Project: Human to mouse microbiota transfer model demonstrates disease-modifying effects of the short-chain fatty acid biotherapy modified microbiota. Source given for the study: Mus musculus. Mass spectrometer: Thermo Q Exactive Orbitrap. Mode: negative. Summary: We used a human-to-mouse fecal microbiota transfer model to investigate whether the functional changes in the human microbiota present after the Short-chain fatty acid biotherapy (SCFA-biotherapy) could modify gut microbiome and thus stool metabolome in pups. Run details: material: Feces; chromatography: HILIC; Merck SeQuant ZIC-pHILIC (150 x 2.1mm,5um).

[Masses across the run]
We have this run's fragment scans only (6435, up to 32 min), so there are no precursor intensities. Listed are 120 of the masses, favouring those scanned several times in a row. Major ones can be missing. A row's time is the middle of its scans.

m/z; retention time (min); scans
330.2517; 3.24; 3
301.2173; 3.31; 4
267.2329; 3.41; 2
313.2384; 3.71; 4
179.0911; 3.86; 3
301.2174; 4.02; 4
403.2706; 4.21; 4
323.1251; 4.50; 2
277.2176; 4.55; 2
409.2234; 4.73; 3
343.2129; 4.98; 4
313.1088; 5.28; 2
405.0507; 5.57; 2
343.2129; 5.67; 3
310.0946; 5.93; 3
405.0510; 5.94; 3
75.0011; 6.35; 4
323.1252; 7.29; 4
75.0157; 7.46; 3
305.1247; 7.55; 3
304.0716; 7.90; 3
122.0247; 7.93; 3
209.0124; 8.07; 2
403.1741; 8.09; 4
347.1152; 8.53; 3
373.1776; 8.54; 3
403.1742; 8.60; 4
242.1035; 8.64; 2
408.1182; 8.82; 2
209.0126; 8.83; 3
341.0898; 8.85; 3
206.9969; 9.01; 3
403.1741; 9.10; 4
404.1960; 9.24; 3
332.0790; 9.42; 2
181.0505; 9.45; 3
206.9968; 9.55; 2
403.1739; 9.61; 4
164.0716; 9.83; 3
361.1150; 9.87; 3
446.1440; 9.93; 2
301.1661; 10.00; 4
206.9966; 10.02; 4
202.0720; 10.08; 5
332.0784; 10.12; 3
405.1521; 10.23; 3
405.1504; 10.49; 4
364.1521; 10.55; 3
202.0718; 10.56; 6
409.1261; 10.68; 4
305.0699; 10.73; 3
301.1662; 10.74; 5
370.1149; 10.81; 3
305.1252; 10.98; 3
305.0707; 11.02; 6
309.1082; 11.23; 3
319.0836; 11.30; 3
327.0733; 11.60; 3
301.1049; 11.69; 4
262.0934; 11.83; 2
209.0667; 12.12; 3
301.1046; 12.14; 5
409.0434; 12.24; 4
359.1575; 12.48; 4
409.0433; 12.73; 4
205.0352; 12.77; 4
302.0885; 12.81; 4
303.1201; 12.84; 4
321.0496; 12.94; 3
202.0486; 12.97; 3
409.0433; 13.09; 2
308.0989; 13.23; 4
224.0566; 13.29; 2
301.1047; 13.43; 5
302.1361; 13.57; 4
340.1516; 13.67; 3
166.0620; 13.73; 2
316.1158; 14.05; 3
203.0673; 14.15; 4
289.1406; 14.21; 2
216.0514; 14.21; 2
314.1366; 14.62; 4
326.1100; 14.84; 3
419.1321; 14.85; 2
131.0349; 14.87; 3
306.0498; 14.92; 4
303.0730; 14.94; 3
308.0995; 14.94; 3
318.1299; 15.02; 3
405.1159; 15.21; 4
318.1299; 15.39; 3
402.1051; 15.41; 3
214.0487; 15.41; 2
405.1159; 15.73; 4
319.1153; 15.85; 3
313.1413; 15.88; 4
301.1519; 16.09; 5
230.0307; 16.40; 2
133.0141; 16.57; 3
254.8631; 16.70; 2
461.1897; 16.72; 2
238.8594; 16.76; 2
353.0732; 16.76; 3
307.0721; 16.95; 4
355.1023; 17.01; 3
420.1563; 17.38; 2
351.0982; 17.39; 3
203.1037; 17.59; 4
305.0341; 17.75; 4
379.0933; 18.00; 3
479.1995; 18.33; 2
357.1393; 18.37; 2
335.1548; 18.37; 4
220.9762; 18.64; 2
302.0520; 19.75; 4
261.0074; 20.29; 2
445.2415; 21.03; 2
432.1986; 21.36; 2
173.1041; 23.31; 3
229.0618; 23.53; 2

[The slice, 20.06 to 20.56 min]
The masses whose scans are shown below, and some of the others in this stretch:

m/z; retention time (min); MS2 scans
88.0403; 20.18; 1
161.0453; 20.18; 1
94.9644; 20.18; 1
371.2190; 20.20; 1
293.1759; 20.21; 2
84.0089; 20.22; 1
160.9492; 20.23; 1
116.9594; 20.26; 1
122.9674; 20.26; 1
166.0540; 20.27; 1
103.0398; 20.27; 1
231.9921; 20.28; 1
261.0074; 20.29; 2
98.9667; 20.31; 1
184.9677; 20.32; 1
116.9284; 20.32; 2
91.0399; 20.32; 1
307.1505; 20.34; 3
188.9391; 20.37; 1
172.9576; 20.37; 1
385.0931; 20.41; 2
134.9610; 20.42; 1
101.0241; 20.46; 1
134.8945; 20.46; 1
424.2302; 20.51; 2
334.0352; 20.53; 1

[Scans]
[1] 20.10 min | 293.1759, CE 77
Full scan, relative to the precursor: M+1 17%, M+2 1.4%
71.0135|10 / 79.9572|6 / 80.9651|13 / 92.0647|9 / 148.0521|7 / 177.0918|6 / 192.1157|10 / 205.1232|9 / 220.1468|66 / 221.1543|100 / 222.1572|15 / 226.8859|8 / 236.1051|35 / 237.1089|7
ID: Ion C17H25O4-, likely [M-H]- of C17H26O4; structure open. (p = 0.94).
Chance of each structure for C17H26O4 [M-H]-: CC(C)(C)C1=CC(O)(CCC(=O)O)C=C(C(C)(C)C)C1=O 0.33; 2-(3,5-ditert-butyl-4-hydroxyphenoxy)propanoic acid, CC(Oc1cc(C(C)(C)C)c(O)c(C(C)(C)C)c1)C(=O)O 0.10; other 0.57
Fragment ions: m/z 71.0135 C3H3O2-; m/z 177.0918 C11H13O2-; m/z 192.1157 C12H16O2-•; m/z 205.1232 C13H17O2-; m/z 220.1468 C14H20O2-•; m/z 221.1543 C14H21O2-; m/z 236.1051 C13H16O4-•

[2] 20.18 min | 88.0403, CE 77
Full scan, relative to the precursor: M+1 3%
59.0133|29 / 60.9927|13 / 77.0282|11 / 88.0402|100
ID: Ion C3H6NO2-, likely [M-H]- of C3H7NO2; structure open. (p = 0.89).
Chance of each structure for C3H7NO2 [M-H]-: beta-Alanine, NCCC(=O)O 0.14; other 0.86
Fragment ions: m/z 59.0133 C2H3O2-; m/z 88.0402 C3H6NO2- precursor

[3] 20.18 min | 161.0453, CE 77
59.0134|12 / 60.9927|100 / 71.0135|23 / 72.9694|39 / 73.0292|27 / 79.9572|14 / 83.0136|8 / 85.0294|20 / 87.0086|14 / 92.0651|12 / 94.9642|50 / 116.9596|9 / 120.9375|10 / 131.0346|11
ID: The ion is C6H9O5-. (p = 1.00).
Fragment ions: m/z 59.0134 C2H3O2-; m/z 60.9927 CHO3-; m/z 71.0135 C3H3O2-; m/z 73.0292 C3H5O2-; m/z 83.0136 C4H3O2-; m/z 85.0294 C4H5O2-; m/z 87.0086 C3H3O3-; m/z 131.0346 C5H7O4-

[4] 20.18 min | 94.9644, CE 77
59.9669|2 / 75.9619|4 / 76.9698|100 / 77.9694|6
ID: Likely inorganic or metal-containing ion. (p = 0.80) The spectrum may be mixed.

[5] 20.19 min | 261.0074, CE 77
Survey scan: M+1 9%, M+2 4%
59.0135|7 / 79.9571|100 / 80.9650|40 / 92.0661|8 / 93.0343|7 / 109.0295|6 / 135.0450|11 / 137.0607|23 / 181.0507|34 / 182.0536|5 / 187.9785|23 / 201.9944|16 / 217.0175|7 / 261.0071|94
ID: Ion C9H9O7S-, likely [M-H]- of C9H10O7S; structure open. (p = 1.00).
Fragment ions: m/z 59.0135 C2H3O2-; m/z 80.9650 HO3S-; m/z 93.0343 C6H5O-; m/z 109.0295 C6H5O2-; m/z 135.0450 C8H7O2-; m/z 137.0607 C8H9O2-; m/z 181.0507 C9H9O4-; m/z 187.9785 C6H4O5S-•; m/z 201.9944 C7H6O5S-•; m/z 217.0175 C8H9O5S-; m/z 261.0071 C9H9O7S- precursor

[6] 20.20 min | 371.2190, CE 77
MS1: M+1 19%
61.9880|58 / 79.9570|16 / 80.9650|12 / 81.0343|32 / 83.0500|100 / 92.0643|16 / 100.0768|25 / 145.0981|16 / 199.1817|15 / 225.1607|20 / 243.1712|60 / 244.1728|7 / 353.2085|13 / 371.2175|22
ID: The ion is C18H31N2O6-. (p = 1.00).
Fragment ions: m/z 81.0343 C5H5O-; m/z 83.0500 C5H7O-; m/z 100.0768 C5H10NO-; m/z 145.0981 C6H13N2O2-; m/z 199.1817 C11H23N2O-; m/z 225.1607 C12H21N2O2-; m/z 243.1712 C12H23N2O3-; m/z 353.2085 C18H29N2O5-; m/z 371.2175 C18H31N2O6- precursor

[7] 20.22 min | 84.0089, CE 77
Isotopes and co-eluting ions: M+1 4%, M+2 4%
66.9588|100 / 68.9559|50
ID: Ion formula probably C3H2NO2-.

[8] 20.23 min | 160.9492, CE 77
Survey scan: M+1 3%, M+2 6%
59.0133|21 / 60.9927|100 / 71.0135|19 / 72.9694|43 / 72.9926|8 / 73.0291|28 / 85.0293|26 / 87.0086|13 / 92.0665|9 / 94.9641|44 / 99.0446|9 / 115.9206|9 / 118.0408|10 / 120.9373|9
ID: No annotation.

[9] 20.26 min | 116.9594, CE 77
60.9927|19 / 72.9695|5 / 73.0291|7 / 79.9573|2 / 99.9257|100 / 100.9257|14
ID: Likely inorganic or metal-containing ion. (p = 0.80) The spectrum may be mixed.

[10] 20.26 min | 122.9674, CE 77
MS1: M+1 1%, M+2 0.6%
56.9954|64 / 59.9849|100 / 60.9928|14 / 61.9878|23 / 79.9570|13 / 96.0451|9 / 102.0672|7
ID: Unknown.

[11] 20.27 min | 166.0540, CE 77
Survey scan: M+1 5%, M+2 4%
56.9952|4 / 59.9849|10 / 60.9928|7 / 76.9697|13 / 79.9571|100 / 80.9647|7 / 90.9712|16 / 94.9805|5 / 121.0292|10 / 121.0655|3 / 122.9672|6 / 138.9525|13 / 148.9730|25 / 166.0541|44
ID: Ion C5H12NO3S-, likely [M-H]- of C5H13NO3S; structure open. (p = 0.84).
Chance of each structure for C5H13NO3S [M-H]-: 2-(propylamino)ethanesulfonic acid, CCCNCCS(=O)(=O)O 0.08; 2-(propan-2-ylamino)ethanesulfonic acid, CC(C)NCCS(=O)(=O)O 0.04; other 0.88
Fragment ions: m/z 60.9928 CHO3-; m/z 76.9697 CHO2S-; m/z 80.9647 HO3S-; m/z 94.9805 CH3O3S-; m/z 166.0541 C5H12NO3S- precursor

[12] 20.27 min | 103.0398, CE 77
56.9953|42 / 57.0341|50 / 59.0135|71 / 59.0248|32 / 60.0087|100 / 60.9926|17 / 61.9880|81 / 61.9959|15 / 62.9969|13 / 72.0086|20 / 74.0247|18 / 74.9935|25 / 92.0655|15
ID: The ion is C4H7O3-. Much of the strong signal is not assigned to this ion. The spectrum may be mixed.

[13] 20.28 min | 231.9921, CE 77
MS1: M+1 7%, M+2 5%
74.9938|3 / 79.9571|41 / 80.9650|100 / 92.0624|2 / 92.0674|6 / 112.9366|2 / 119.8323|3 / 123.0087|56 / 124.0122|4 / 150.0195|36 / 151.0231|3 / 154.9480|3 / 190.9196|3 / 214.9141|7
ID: Ion formula probably C7H6NO6S-. (p = 0.81).
Fragment ions: m/z 80.9650 HO3S-; m/z 150.0195 C7H4NO3-

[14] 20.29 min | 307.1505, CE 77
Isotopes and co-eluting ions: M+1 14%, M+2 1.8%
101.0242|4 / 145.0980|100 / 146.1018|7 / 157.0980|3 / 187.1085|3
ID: [M-H]- of C12H24N2O7, probably fructosyl-lysine, NC(CCCCNCC(=O)C(O)C(O)C(O)CO)C(=O)O. (p = 0.83). Likely class: Carboxylic acids and derivatives.
Chance of each structure for C12H24N2O7 [M-H]-: fructosyl-lysine, NC(CCCCNCC(=O)C(O)C(O)C(O)CO)C(=O)O 0.83; other 0.17
Fragment ions: m/z 101.0242 C4H5O3-; m/z 145.0980 C6H13N2O2-

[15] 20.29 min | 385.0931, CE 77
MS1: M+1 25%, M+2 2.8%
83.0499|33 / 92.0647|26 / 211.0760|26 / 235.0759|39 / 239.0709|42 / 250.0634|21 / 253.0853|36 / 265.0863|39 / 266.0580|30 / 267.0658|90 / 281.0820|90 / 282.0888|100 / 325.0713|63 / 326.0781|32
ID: The ion is C20H17O8-. (p = 0.99).
Fragment ions: m/z 83.0499 C5H7O-; m/z 211.0760 C14H11O2-; m/z 235.0759 C16H11O2-; m/z 239.0709 C15H11O3-; m/z 250.0634 C16H10O3-•; m/z 265.0863 C17H13O3-; m/z 266.0580 C16H10O4-•; m/z 267.0658 C16H11O4-; m/z 281.0820 C17H13O4-; m/z 282.0888 C17H14O4-•; m/z 325.0713 C18H13O6-; m/z 326.0781 C18H14O6-•

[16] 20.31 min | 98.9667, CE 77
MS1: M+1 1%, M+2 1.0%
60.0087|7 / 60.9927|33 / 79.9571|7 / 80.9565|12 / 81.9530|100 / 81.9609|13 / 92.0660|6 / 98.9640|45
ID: Likely inorganic or metal-containing ion. (p = 0.80)

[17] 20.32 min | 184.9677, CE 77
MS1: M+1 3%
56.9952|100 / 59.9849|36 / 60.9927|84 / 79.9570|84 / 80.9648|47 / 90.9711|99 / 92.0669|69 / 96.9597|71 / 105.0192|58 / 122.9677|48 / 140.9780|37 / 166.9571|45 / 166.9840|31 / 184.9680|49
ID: Likely inorganic or metal-containing ion. (p = 0.80)

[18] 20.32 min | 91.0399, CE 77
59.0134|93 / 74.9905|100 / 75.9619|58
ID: Ion C3H7O3-, likely [M-H]- of C3H8O3; structure open. The spectrum may be mixed.

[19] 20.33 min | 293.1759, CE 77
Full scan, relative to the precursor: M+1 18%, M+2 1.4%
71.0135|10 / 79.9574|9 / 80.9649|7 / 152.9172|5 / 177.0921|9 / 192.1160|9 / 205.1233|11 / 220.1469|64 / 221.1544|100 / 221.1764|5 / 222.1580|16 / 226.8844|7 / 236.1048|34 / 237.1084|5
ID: Ion C17H25O4-, likely [M-H]- of C17H26O4; structure open. (p = 0.94).
Chance of each structure for C17H26O4 [M-H]-: CC(C)(C)C1=CC(O)(CCC(=O)O)C=C(C(C)(C)C)C1=O 0.33; 2-(3,5-ditert-butyl-4-hydroxyphenoxy)propanoic acid, CC(Oc1cc(C(C)(C)C)c(O)c(C(C)(C)C)c1)C(=O)O 0.10; other 0.57
Fragment ions: m/z 71.0135 C3H3O2-; m/z 177.0921 C11H13O2-; m/z 205.1233 C13H17O2-; m/z 220.1469 C14H20O2-•; m/z 221.1544 C14H21O2-; m/z 236.1048 C13H16O4-•

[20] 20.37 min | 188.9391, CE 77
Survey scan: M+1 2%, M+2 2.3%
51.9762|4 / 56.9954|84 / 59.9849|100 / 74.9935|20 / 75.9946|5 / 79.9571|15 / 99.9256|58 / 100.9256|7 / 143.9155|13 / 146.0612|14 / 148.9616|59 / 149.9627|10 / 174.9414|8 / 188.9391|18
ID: Likely inorganic or metal-containing ion. (p = 0.80)

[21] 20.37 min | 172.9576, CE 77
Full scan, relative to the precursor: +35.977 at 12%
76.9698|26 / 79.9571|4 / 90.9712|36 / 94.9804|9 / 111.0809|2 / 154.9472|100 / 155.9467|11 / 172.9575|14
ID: Likely inorganic or metal-containing ion. (p = 0.80)

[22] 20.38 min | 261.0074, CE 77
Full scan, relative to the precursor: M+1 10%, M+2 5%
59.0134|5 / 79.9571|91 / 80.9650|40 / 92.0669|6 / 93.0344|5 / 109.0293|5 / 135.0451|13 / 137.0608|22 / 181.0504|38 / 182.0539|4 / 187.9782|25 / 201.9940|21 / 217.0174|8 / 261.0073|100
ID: Ion C9H9O7S-, likely [M-H]- of C9H10O7S; structure open. (p = 1.00).
Fragment ions: m/z 59.0134 C2H3O2-; m/z 80.9650 HO3S-; m/z 93.0344 C6H5O-; m/z 109.0293 C6H5O2-; m/z 135.0451 C8H7O2-; m/z 137.0608 C8H9O2-; m/z 181.0504 C9H9O4-; m/z 187.9782 C6H4O5S-•; m/z 201.9940 C7H6O5S-•; m/z 217.0174 C8H9O5S-; m/z 261.0073 C9H9O7S- precursor

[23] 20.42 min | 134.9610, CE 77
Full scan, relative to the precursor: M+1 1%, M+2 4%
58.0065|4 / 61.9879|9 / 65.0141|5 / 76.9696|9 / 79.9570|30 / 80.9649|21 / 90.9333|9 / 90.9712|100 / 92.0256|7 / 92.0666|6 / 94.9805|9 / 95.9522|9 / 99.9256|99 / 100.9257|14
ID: Likely inorganic or metal-containing ion. (p = 0.80)

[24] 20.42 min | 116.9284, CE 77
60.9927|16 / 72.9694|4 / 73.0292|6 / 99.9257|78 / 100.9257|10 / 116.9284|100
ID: Likely inorganic or metal-containing ion. A better scan would help confirm this. (p = 0.78)

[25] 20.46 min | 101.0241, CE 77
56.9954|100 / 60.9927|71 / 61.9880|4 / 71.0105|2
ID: Ion formula probably C4H5O3-. This spectrum alone may not be enough to confirm it. Much of the strong signal is not assigned to this ion. The spectrum may be mixed.

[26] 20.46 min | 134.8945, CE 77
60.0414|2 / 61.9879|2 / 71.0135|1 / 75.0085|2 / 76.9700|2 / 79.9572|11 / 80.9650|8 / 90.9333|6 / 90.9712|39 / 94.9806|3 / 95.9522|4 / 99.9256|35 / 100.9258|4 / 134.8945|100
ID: Likely inorganic or metal-containing ion. (p = 0.80) The spectrum may be mixed.

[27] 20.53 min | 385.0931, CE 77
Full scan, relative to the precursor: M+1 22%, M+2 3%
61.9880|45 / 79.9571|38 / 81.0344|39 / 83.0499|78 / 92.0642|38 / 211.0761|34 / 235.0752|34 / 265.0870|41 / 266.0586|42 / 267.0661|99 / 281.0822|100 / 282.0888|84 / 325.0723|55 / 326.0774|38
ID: The ion is C20H17O8-. (p = 0.99).
Fragment ions: m/z 81.0344 C5H5O-; m/z 83.0499 C5H7O-; m/z 211.0761 C14H11O2-; m/z 235.0752 C16H11O2-; m/z 265.0870 C17H13O3-; m/z 266.0586 C16H10O4-•; m/z 267.0661 C16H11O4-; m/z 281.0822 C17H13O4-; m/z 282.0888 C17H14O4-•; m/z 325.0723 C18H13O6-

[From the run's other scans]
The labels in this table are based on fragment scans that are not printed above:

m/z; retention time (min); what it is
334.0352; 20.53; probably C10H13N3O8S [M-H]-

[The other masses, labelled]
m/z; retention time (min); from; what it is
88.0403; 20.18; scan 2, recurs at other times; probably C3H7NO2 [M-H]- (perhaps background, or a peak's tail)
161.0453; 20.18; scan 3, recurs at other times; C6H9O5- (perhaps background, or a peak's tail)
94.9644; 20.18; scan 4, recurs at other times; probably an inorganic or metal-containing ion (perhaps background, or a peak's tail)
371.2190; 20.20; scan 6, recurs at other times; C18H31N2O6- (perhaps background, or a peak's tail)
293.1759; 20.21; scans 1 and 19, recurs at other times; probably C17H26O4 [M-H]- (perhaps background, or a peak's tail)
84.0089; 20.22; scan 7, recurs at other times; tentatively C3H2NO2- (perhaps background, or a peak's tail)
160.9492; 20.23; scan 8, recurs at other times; no label (perhaps background, or a peak's tail)
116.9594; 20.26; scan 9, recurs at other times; probably an inorganic or metal-containing ion (perhaps background, or a peak's tail)
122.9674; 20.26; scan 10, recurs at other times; no label (perhaps background, or a peak's tail)
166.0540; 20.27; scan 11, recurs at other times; probably C5H13NO3S [M-H]- (perhaps background, or a peak's tail)
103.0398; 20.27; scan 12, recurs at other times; probably C4H7O3- (the spectrum may be mixed) (perhaps background, or a peak's tail)
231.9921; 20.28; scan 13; tentatively C7H6NO6S-
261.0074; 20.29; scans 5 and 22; probably C9H10O7S [M-H]-
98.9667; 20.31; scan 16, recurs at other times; probably an inorganic or metal-containing ion (perhaps background, or a peak's tail)
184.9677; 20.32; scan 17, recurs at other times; probably an inorganic or metal-containing ion (perhaps background, or a peak's tail)
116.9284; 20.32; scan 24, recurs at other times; probably an inorganic or metal-containing ion (perhaps background, or a peak's tail)
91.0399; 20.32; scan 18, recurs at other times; probably C3H8O3 [M-H]- (the spectrum may be mixed) (perhaps background, or a peak's tail)
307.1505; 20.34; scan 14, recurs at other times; likely fructosyl-lysine, C12H24N2O7 [M-H]- (perhaps background, or a peak's tail)
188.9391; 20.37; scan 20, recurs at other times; probably an inorganic or metal-containing ion (perhaps background, or a peak's tail)
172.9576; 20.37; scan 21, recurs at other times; probably an inorganic or metal-containing ion (perhaps background, or a peak's tail)
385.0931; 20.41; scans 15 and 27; C20H17O8-
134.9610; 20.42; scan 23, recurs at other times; probably an inorganic or metal-containing ion (perhaps background, or a peak's tail)
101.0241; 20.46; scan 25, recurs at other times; tentatively C4H5O3- (the spectrum may be mixed) (perhaps background, or a peak's tail)
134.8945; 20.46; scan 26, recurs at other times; probably an inorganic or metal-containing ion (perhaps background, or a peak's tail)
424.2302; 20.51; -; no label